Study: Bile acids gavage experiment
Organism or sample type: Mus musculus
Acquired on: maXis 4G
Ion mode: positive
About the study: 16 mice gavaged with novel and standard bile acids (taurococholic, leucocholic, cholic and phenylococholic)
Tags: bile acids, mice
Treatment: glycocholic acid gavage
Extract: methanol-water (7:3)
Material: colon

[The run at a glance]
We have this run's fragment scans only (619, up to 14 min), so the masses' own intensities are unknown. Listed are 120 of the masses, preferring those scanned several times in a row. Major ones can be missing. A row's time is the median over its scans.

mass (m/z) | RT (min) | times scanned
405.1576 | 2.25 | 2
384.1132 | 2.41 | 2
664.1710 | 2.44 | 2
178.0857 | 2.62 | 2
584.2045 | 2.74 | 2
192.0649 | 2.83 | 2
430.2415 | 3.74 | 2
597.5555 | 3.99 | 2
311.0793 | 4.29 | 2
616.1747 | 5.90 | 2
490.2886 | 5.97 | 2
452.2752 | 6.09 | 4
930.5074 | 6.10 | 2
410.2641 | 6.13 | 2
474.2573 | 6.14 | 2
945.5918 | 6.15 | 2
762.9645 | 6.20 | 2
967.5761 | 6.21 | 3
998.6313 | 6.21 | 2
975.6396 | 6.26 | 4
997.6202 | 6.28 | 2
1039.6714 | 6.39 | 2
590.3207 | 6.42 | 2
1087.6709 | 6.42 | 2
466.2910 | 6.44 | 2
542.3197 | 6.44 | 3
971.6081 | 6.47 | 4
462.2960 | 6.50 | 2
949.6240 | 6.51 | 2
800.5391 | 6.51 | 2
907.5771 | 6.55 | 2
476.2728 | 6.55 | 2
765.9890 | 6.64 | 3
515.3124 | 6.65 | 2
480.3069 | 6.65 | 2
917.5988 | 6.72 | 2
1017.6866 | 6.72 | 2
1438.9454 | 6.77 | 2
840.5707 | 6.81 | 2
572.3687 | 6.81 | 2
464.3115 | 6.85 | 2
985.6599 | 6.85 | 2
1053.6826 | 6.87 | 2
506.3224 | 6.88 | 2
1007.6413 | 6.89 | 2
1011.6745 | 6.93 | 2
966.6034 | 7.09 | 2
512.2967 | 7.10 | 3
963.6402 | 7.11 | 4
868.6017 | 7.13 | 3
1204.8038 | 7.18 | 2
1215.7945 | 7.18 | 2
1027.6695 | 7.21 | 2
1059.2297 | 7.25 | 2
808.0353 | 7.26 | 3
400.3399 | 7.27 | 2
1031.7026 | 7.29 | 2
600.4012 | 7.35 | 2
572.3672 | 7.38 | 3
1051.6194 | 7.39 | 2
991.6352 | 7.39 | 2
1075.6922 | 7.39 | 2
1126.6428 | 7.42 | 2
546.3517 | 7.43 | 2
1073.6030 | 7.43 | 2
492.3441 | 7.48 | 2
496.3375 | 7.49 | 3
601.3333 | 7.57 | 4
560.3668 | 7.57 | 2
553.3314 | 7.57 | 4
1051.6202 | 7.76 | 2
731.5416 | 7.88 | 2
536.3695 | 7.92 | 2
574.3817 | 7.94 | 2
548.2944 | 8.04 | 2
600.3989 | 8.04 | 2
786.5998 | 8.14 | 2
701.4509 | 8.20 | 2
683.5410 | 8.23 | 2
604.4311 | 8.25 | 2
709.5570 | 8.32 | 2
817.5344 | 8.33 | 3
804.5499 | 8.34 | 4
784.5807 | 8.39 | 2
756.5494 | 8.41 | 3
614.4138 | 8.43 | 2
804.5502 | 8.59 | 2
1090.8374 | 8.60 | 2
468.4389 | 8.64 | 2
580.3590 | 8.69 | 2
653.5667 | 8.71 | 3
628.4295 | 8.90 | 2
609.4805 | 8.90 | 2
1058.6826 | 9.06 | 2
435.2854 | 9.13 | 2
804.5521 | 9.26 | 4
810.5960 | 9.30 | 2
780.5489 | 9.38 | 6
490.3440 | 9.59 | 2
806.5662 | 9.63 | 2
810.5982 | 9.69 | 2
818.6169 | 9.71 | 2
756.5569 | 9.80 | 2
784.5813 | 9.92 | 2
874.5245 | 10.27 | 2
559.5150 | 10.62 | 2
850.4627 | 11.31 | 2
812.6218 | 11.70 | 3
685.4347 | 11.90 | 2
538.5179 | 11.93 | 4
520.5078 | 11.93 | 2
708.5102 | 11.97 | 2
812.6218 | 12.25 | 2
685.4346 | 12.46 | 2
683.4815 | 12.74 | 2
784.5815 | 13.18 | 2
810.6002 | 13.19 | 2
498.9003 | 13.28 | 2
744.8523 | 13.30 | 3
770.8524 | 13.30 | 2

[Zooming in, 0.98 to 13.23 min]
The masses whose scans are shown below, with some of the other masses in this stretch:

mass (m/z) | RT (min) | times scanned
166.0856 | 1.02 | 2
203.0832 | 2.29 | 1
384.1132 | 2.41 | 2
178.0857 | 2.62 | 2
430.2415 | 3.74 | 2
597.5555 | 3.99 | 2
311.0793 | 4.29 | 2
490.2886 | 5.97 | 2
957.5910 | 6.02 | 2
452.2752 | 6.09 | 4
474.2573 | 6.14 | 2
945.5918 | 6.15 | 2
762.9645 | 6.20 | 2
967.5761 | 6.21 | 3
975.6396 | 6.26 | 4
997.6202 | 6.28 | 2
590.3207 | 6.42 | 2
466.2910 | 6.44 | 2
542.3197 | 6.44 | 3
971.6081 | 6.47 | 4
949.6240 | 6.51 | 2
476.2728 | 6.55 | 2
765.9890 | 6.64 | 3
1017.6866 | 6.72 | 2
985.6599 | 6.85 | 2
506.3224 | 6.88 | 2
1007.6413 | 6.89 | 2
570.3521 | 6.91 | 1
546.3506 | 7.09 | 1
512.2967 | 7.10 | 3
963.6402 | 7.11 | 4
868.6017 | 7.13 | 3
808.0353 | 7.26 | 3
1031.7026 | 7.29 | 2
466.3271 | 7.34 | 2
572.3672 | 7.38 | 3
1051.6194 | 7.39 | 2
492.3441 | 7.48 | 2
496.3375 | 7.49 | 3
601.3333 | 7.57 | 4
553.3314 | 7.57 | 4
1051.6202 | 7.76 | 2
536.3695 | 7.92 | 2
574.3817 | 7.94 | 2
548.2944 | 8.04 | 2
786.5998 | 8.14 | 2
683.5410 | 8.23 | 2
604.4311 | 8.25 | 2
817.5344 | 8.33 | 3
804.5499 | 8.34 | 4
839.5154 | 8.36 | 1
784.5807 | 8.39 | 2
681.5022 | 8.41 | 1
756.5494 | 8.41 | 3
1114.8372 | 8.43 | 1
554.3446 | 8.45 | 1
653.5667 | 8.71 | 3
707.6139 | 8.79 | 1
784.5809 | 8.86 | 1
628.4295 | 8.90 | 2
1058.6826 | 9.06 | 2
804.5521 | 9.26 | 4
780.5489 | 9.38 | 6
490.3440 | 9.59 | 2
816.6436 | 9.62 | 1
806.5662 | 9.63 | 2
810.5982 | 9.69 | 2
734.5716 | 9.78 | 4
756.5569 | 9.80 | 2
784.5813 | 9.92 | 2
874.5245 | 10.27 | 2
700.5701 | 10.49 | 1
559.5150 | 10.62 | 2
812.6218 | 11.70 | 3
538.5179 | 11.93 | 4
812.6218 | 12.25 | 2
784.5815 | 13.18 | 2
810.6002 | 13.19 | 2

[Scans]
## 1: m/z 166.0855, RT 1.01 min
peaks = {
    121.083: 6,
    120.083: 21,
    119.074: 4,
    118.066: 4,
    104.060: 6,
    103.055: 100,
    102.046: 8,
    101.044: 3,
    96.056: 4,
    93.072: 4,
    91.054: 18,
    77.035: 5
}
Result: Ion formula probably C9H12NO2+. This scan alone may not settle the call. (p = 0.87).
Fragment ions:
  m/z 91.054 C7H7+ loss of C2H5NO2
  m/z 103.055 C8H7+ loss of CH5NO2
  m/z 118.066 C8H8N+ loss of CH4O2

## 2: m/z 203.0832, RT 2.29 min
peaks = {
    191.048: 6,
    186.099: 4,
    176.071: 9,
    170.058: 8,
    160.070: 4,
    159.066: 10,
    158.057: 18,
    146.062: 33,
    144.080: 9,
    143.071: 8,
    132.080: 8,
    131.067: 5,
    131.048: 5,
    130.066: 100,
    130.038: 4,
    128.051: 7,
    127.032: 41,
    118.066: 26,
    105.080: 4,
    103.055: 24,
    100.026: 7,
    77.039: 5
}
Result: Low-mass fragments fit 130.066 C9H8N+. Often a marker: 130.066 (indole methylene); isomers are possible.

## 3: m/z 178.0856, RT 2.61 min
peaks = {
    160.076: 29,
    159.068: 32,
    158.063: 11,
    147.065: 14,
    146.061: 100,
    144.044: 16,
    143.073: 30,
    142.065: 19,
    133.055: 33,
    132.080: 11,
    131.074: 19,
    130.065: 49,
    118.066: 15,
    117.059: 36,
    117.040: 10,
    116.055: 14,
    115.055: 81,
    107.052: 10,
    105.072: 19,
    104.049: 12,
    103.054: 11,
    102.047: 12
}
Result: Ion formula C10H12NO2+; adduct and structure open. (p = 1.00).
Fragment ions:
  m/z 102.047 C8H6+•
  m/z 103.054 C8H7+ loss of C2H5NO2
  m/z 104.049 C7H6N+ loss of C3H6O2
  m/z 115.055 C9H7+ loss of CH5NO2
  m/z 130.065 C9H8N+ loss of CH4O2
  m/z 131.074 C9H9N+•
  m/z 132.080 C9H10N+ loss of CH2O2
  m/z 142.065 C10H8N+ loss of 2 H2O
  m/z 143.073 C10H9N+•
  m/z 144.044 C9H6NO+
  m/z 159.068 C10H9NO+•
  m/z 160.076 C10H10NO+ loss of H2O

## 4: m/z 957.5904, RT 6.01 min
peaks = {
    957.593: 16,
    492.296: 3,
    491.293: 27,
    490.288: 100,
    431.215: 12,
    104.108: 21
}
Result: Ion formula C44H92N2NaO14P2+; adduct and structure open. (p = 0.95). Likely class: Glycerophospholipids.
Fragment ions:
  m/z 104.108 C5H14NO+
  m/z 957.593 precursor

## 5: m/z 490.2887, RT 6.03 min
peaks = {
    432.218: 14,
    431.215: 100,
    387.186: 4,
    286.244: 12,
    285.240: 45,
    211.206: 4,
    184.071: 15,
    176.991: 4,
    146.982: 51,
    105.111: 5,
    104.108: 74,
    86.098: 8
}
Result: Lipid LPC 14:0 (C22H46NO7P, [M+Na]+), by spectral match. Class: lysophosphatidylcholine.
Fragment ions:
  m/z 146.982 C2H5NaO4P+
  m/z 431.215 C19H37NaO7P+ loss of C3H9N

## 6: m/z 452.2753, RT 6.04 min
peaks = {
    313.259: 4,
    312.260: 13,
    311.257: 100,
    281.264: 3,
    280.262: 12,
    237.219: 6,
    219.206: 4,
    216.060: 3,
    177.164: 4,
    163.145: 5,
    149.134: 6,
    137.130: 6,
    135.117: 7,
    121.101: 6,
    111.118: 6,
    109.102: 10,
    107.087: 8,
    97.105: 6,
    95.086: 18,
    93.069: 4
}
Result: lysophosphatidylethanolamine; LPE 16:1; C21H42NO7P; [M+H]+.
Fragment ions:
  m/z 95.086 C7H11+
  m/z 109.102 C8H13+
  m/z 121.101 C9H13+
  m/z 135.117 C10H15+
  m/z 280.262 C18H34NO+
  m/z 311.257 C19H35O3+

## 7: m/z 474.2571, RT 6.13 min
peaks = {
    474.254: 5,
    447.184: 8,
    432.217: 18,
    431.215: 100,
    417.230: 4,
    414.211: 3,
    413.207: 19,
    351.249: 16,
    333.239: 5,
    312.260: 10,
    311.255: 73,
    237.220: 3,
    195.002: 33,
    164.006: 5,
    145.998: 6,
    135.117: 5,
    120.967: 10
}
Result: Comes out with scan 6, and the two masses fit one molecule, C21H42NO7P, as [M+H]+ there and [M+Na]+ here. That would make the ion C21H42NNaO7P+.
Fragment ions:
  m/z 135.117 C10H15+
  m/z 145.998 C2H6NNaO3P+
  m/z 195.002 C3H9NaO6P+
  m/z 311.255 C17H36NaO3+
  m/z 333.239 C19H34NaO3+
  m/z 351.249 C19H36NaO4+
  m/z 413.207 C19H35NaO6P+ loss of C2H7NO
  m/z 431.215 C19H37NaO7P+ loss of C2H5N
  m/z 474.254 precursor

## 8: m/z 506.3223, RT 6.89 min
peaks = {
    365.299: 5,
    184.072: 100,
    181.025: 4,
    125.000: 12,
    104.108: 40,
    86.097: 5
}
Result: Ion formula C25H49NO7P+; adduct and structure open. (p = 0.99). Likely class: Glycerophospholipids.
Fragment ions:
  m/z 104.108 C5H14NO+
  m/z 125.000 C2H6O4P+

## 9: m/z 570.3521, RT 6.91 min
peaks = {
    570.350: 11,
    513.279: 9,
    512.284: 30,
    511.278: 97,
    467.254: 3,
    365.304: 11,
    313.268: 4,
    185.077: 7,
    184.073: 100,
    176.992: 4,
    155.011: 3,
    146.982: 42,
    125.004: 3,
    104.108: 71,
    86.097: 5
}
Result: Ion formula C28H54NNaO7P+; adduct and structure open. (p = 0.97). Likely class: Glycerophospholipids.
Fragment ions:
  m/z 86.097 C5H12N+
  m/z 104.108 C5H14NO+
  m/z 146.982 C2H5NaO4P+
  m/z 511.278 C25H45NaO7P+ loss of C3H9N
  m/z 570.350 precursor

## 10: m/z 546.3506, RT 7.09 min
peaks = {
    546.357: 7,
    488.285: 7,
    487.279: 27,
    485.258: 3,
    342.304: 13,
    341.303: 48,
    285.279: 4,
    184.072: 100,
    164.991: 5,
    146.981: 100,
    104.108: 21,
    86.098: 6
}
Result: Ion formula C26H54NNaO7P+; adduct and structure open. (p = 1.00). Likely class: Glycerophospholipids.
Fragment ions:
  m/z 104.108 C5H14NO+
  m/z 146.981 C2H5NaO4P+
  m/z 285.279 C18H37O2+
  m/z 487.279 C23H45NaO7P+ loss of C3H9N
  m/z 546.357 precursor

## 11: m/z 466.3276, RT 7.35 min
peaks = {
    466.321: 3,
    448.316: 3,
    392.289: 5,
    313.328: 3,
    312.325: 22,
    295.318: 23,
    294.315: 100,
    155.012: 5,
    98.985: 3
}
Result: Ion formula C23H49NO6P+; adduct and structure open. (p = 1.00). Likely class: Glycerophospholipids.
Fragment ions:
  m/z 294.315 C20H40N+
  m/z 312.325 C20H42NO+

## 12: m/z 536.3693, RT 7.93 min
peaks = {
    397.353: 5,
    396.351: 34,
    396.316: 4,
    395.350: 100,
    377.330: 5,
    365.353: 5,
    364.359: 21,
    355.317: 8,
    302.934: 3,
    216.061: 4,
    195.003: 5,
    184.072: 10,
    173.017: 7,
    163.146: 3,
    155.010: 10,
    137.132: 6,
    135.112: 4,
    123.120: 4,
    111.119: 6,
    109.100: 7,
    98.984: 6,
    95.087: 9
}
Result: Ion formula C27H55NO7P+; adduct and structure open. (p = 1.00). Likely class: Glycerophospholipids.
Fragment ions:
  m/z 98.984 H4O4P+
  m/z 109.100 C8H13+
  m/z 137.132 C10H17+
  m/z 155.010 C3H8O5P+
  m/z 364.359 C24H46NO+
  m/z 395.350 C25H47O3+

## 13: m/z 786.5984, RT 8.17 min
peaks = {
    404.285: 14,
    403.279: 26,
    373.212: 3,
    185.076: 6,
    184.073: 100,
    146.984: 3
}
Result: Ion formula C44H85NO8P+; adduct and structure open. (p = 0.99) Likely class: Glycerophospholipids.

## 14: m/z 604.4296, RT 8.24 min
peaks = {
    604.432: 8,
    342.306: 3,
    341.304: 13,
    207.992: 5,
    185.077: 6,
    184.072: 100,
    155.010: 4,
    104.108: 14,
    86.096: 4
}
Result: LPC 24:2, C32H62NO7P, [M+H]+; lysophosphatidylcholine by its class-specific fragments.
Fragment ions:
  m/z 341.304 C21H41O3+
  m/z 604.432 precursor

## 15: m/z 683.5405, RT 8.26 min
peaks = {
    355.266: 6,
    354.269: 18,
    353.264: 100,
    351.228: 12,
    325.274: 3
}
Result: Ion formula C38H76NaO8+; adduct and structure open. (p = 0.95).
Fragment ions:
  m/z 353.264 C19H38NaO4+

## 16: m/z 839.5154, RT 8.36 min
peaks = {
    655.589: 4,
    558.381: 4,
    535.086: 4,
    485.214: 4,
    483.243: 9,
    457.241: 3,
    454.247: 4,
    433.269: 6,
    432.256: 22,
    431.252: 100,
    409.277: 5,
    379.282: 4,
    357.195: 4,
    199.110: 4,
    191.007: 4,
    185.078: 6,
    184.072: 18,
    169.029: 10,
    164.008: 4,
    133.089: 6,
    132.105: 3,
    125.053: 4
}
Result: Ion formula probably C42H77N2NaO11P+. This ion alone may not settle the call. (p = 0.64).
Fragment ions:
  m/z 483.243 C18H41N2NaO9P+

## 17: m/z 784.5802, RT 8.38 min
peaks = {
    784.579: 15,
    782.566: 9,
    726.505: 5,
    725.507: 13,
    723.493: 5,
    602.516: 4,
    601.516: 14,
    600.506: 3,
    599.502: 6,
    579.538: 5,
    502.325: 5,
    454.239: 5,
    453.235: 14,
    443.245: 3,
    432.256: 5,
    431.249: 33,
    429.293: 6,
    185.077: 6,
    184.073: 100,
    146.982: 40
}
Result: [M+H]+ of PC 36:3, C44H82NO8P. (p = 0.92).
Fragment ions:
  m/z 599.502 C39H67O4+
  m/z 726.505 C40H73NO8P+ loss of C4H10
  m/z 784.579 precursor

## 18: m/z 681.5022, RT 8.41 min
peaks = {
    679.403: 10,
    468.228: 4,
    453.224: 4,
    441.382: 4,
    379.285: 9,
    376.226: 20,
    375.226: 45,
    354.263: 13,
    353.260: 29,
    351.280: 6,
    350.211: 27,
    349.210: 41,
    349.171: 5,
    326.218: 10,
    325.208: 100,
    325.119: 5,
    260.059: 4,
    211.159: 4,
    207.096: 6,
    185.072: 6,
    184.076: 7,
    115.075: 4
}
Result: Tentative formulas, best first: C38H69N2O8+, score 0.17.

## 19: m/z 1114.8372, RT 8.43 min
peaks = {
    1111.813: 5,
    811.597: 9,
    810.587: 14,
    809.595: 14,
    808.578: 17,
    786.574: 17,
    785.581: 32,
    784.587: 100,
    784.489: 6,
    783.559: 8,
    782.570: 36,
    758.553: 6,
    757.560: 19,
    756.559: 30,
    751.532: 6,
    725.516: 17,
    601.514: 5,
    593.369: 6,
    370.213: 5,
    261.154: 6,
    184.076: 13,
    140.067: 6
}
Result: Ion formula probably C66H117NO10P+. (p = 0.56).
Fragment ions:
  m/z 370.213 C19H33NO4P+
  m/z 782.570 C44H81NO8P+
  m/z 784.587 C44H83NO8P+
  m/z 786.574 C44H83O9P+•
  m/z 808.578 C50H81O6P+•
  m/z 811.597 C50H84O6P+

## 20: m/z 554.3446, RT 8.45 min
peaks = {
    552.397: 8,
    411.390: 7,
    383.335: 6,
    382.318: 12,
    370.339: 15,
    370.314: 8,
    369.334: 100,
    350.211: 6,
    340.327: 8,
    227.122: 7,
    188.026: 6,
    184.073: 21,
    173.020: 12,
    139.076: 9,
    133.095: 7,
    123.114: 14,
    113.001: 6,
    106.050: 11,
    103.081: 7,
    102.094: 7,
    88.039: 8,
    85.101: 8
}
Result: A weak lead: LPS 20:0, C26H52NO9P, [M+H]+. (p = 0.60).
Fragment ions:
  m/z 85.101 C6H13+
  m/z 88.039 C3H6NO2+
  m/z 106.050 C3H8NO3+
  m/z 369.334 C23H45O3+

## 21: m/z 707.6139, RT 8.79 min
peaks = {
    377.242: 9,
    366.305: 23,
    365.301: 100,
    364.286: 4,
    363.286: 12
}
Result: Ion formula C42H84NaO6+; adduct and structure open. (p = 0.98).
Fragment ions:
  m/z 363.286 C21H40NaO3+
  m/z 365.301 C21H42NaO3+

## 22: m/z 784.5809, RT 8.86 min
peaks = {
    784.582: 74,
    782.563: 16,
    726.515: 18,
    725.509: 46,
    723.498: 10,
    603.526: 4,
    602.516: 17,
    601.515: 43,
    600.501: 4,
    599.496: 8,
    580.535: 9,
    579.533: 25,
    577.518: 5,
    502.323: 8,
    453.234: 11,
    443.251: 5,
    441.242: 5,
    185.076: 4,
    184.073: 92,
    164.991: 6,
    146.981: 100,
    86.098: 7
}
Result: Ion formula C44H83NO8P+; adduct and structure open.

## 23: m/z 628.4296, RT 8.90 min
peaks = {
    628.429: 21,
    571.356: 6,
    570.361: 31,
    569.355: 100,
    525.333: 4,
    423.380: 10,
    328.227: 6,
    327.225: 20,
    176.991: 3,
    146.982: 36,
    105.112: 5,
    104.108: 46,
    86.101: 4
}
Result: [M+Na]+ of LPC 24:1, C32H64NO7P. (p = 0.90).
Fragment ions:
  m/z 104.108 C5H14NO+
  m/z 146.982 C2H5NaO4P+
  m/z 423.380 C25H52NaO3+
  m/z 569.355 C29H55NaO7P+ loss of C3H9N
  m/z 628.429 precursor

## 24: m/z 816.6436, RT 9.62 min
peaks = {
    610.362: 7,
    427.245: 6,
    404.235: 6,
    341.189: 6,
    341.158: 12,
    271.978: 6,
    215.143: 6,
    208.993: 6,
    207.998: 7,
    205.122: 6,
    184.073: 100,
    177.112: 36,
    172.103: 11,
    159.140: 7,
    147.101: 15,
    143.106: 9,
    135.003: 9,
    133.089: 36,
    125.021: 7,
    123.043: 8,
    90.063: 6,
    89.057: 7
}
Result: Level 3: PC 38:1 | C46H90NO8P | [M+H]+.
Fragment ions:
  m/z 123.043 C7H7O2+
  m/z 143.106 C8H15O2+
  m/z 147.101 C7H15O3+
  m/z 205.122 C13H17O2+
  m/z 215.143 C15H19O+
  m/z 404.235 C23H35NO3P+
  m/z 427.245 C19H40O8P+

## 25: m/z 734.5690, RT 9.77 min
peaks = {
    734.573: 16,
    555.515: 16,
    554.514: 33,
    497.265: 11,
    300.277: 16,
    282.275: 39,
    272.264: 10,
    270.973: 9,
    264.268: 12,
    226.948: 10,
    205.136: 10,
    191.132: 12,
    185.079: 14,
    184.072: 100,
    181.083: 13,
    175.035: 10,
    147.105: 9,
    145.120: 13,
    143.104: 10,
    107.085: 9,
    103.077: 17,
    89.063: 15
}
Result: Level 3: PC 32:0 | C40H80NO8P | [M+H]+.
Fragment ions:
  m/z 107.085 C8H11+
  m/z 264.268 C18H34N+
  m/z 554.514 C34H68NO4+
  m/z 734.573 precursor

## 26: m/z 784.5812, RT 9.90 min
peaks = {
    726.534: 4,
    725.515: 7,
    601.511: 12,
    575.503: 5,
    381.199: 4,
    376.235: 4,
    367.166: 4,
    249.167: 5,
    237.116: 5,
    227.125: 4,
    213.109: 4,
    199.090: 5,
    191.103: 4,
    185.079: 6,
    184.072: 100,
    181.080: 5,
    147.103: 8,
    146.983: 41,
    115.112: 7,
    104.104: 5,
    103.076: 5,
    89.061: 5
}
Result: Ion formula probably C44H83NO8P+.

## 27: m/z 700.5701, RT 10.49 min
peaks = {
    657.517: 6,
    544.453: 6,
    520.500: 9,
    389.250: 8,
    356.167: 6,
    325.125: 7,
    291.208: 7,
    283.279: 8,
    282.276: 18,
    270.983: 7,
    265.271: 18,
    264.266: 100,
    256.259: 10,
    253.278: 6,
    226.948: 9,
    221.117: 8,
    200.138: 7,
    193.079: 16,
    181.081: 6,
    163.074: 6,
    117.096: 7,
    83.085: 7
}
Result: hexosylceramide; HexCer 18:1;O2/16:0; C40H77NO8; [M+H]+.
Fragment ions:
  m/z 83.085 C6H11+
  m/z 163.074 C10H11O2+
  m/z 221.117 C13H17O3+

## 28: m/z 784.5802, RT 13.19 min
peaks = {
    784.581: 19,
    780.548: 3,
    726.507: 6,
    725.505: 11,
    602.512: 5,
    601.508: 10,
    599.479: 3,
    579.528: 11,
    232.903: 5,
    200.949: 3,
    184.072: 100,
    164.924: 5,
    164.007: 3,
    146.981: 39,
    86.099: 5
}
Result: Ion formula C44H83NO8P+; adduct and structure open. (p = 0.97). Likely class: Glycerophospholipids.
Fragment ions:
  m/z 726.507 C40H73NO8P+ loss of C4H10
  m/z 784.581 precursor

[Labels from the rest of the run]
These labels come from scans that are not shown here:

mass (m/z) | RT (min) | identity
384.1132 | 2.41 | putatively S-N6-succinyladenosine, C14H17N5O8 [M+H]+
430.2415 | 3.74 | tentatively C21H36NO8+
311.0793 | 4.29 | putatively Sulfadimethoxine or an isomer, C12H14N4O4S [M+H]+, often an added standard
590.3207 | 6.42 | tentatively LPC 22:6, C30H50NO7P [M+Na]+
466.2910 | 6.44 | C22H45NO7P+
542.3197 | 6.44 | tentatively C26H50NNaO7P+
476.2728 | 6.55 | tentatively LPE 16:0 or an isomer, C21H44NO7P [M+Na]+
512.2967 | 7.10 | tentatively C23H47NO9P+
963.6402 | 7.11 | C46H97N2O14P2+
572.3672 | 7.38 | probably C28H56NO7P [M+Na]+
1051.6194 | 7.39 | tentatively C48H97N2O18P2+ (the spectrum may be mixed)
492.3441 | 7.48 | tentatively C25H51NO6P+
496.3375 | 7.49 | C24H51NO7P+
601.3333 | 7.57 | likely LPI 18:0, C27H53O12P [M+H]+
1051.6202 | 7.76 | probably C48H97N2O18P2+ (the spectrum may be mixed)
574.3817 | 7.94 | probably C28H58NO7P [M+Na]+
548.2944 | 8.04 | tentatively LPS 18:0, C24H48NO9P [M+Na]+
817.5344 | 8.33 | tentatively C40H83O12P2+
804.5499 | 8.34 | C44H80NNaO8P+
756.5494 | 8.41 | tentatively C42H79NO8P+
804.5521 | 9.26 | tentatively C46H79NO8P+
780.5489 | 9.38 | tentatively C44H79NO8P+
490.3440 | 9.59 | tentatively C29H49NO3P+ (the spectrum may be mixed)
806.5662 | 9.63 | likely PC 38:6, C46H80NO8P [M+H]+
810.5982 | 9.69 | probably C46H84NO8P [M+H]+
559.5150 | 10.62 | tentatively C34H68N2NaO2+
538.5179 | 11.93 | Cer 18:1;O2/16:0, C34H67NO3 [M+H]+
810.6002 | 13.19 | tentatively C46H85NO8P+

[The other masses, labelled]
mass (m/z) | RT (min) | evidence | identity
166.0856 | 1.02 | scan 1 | tentatively C9H12NO2+
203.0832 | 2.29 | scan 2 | unknown
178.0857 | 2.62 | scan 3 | C10H12NO2+
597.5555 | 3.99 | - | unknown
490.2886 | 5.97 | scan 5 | putatively LPC 14:0, C22H46NO7P [M+Na]+
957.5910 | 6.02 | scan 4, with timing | probably [2M+Na]+ of the molecule that gives 490.2886 (putatively LPC 14:0)
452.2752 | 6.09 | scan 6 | LPE 16:1, C21H42NO7P [M+H]+
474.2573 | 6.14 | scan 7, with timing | probably [M+Na]+ of the molecule that gives 452.2752 (LPE 16:1)
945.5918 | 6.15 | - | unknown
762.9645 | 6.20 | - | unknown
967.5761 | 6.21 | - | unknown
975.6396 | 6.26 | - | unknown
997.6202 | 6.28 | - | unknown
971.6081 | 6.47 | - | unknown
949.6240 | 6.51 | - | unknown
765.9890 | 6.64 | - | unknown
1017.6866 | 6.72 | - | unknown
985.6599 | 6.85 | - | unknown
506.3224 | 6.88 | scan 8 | C25H49NO7P+
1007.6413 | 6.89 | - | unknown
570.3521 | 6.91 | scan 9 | C28H54NNaO7P+
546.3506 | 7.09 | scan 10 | C26H54NNaO7P+
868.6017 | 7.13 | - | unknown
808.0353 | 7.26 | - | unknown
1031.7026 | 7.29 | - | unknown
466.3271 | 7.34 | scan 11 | C23H49NO6P+
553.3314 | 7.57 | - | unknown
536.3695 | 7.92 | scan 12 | C27H55NO7P+
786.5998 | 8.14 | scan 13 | C44H85NO8P+
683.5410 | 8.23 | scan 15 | C38H76NaO8+
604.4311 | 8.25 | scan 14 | LPC 24:2, C32H62NO7P [M+H]+
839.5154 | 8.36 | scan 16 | tentatively C42H77N2NaO11P+
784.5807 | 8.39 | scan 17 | PC 36:3, C44H82NO8P [M+H]+
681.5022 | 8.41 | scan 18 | unknown
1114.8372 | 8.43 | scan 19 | tentatively C66H117NO10P+
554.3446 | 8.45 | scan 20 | tentatively LPS 20:0, C26H52NO9P [M+H]+
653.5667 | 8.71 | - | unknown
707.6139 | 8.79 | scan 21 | C42H84NaO6+
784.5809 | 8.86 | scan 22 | probably C44H83NO8P+
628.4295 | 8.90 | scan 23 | LPC 24:1, C32H64NO7P [M+Na]+
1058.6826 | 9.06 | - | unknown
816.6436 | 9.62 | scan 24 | PC 38:1, C46H90NO8P [M+H]+
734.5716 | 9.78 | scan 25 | PC 32:0, C40H80NO8P [M+H]+
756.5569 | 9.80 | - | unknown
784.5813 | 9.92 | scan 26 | tentatively C44H83NO8P+
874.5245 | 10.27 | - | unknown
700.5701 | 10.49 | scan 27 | HexCer 18:1;O2/16:0, C40H77NO8 [M+H]+
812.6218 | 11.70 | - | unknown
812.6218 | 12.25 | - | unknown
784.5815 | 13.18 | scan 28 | C44H83NO8P+

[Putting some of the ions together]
- At 5.97 min, 2 masses probably come from one molecule, putatively LPC 14:0 (C22H46NO7P): 490.2886 [M+Na]+ and 957.5910 [2M+Na]+.
- At 6.09 min, 2 masses probably come from one molecule, LPE 16:1 (C21H42NO7P): 452.2752 [M+H]+ and 474.2573 [M+Na]+.